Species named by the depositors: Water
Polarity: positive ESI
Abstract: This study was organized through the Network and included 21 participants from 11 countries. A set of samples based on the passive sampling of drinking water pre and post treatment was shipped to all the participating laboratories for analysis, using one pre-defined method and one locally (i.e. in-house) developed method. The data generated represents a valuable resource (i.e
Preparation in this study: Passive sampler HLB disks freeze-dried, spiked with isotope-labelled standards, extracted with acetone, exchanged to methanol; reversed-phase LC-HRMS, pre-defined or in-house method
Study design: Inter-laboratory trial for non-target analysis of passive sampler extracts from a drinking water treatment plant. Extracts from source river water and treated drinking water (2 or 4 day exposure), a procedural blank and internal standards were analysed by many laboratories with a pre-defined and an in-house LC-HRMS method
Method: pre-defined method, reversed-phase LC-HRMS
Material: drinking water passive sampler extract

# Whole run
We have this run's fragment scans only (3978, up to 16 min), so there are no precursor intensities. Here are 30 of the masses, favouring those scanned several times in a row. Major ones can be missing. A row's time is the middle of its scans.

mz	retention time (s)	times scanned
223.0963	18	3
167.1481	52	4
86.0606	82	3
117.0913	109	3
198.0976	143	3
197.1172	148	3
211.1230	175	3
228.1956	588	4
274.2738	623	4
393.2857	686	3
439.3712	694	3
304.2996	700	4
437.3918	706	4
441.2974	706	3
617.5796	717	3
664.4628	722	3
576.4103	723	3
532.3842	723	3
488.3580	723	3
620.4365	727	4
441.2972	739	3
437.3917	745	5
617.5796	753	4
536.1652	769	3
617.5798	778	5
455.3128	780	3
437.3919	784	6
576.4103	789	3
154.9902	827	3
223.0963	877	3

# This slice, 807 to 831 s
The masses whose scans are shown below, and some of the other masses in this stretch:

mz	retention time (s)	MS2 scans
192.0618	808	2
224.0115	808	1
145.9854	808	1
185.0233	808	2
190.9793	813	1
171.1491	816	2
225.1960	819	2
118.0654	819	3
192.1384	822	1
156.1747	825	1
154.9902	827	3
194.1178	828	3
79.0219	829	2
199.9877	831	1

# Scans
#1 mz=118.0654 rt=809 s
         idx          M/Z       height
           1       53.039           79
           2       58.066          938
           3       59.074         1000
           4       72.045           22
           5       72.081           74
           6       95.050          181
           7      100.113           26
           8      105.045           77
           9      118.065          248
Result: The ion is C8H8N+.

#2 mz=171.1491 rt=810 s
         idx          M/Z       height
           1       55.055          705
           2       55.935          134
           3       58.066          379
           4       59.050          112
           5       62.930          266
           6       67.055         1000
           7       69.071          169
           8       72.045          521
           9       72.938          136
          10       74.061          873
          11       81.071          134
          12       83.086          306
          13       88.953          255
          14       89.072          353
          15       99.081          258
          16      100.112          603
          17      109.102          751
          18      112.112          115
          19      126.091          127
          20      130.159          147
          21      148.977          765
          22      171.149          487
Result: Likely formula C9H18N2O ([M+H]+, ion C9H19N2O+).
Assigned peaks: 171.149 C9H19N2O+ (precursor); 126.091 C7H12NO+ (loss of C2H7N); 112.112 C7H14N+ (loss of C2H5NO); 109.102 C8H13+ (loss of CH6N2O); 100.112 C6H14N+ (loss of C3H5NO); 99.081 C6H11O+ (loss of C3H8N2); 89.072 C3H9N2O+ (loss of C6H10); 83.086 C6H11+ (loss of C3H8N2O); 81.071 C6H9+ (loss of C3H10N2O); 74.061 C3H8NO+ (loss of C6H11N); 72.045 C3H6NO+ (loss of C6H13N); 69.071 C5H9+; 67.055 C5H7+; 59.050 C3H7O+; 58.066 C3H8N+; 55.055 C4H7+

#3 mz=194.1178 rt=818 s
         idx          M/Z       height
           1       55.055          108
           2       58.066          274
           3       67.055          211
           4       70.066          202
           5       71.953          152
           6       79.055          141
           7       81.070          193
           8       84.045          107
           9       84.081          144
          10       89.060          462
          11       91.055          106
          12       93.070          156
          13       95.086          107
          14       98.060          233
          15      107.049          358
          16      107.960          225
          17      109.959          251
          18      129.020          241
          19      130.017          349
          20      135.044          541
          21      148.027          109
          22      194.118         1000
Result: Best ion formula, uncertain: C11H16NO2+.
Assigned peaks: 194.118 C11H16NO2+ (precursor); 135.044 C8H7O2+ (loss of C3H9N); 107.049 C7H7O+ (loss of C4H9NO); 98.060 C5H8NO+ (loss of C6H8O); 95.086 C7H11+ (loss of C4H5NO2); 93.070 C7H9+; 91.055 C7H7+; 84.081 C5H10N+; 84.045 C4H6NO+; 81.070 C6H9+; 79.055 C6H7+; 70.066 C4H8N+; 67.055 C5H7+; 58.066 C3H8N+; 55.055 C4H7+

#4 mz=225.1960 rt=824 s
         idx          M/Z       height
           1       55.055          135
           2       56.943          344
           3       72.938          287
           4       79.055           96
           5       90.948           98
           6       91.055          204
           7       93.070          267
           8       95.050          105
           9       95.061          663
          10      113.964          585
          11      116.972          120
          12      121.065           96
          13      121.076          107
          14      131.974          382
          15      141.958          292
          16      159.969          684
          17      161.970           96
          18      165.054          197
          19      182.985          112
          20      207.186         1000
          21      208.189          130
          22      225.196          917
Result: Likely formula C13H24N2O ([M+H]+, ion C13H25N2O+).

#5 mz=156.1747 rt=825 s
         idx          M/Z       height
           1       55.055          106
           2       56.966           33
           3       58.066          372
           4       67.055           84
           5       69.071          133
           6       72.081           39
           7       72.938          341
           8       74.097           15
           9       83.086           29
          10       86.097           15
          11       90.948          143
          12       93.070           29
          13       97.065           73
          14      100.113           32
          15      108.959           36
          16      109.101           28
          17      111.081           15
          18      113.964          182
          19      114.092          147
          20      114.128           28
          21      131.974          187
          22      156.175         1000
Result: The ion is C10H22N+.

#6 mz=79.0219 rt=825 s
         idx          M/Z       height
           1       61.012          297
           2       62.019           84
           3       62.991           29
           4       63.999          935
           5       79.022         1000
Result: Best ion formula, uncertain: C2H7OS+.
Possible structures for C2H6OS [M+H]+ (probability): Dimethyl sulfoxide, C[S+](C)[O-] 0.20; 2-Mercaptoethanol, OCCS 0.04; something else 0.76
Assigned peaks: 79.022 C2H7OS+ (precursor); 61.012 C2H5S+ (loss of H2O)

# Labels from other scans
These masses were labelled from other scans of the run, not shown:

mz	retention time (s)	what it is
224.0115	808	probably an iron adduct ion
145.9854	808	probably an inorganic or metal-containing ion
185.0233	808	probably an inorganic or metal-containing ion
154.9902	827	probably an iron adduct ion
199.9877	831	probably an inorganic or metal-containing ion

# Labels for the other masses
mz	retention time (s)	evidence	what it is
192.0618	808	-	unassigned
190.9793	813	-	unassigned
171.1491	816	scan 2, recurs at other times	probably C9H18N2O [M+H]+ (perhaps background, or a peak's tail)
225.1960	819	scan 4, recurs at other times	probably C13H24N2O [M+H]+ (perhaps background, or a peak's tail)
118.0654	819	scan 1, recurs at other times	probably C8H8N+ (perhaps background, or a peak's tail)
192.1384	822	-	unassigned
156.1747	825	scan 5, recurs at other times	probably C10H22N+ (perhaps background, or a peak's tail)
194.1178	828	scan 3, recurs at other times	tentatively C11H16NO2+ (perhaps background, or a peak's tail)
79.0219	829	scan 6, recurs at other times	tentatively C2H7OS+ (perhaps background, or a peak's tail)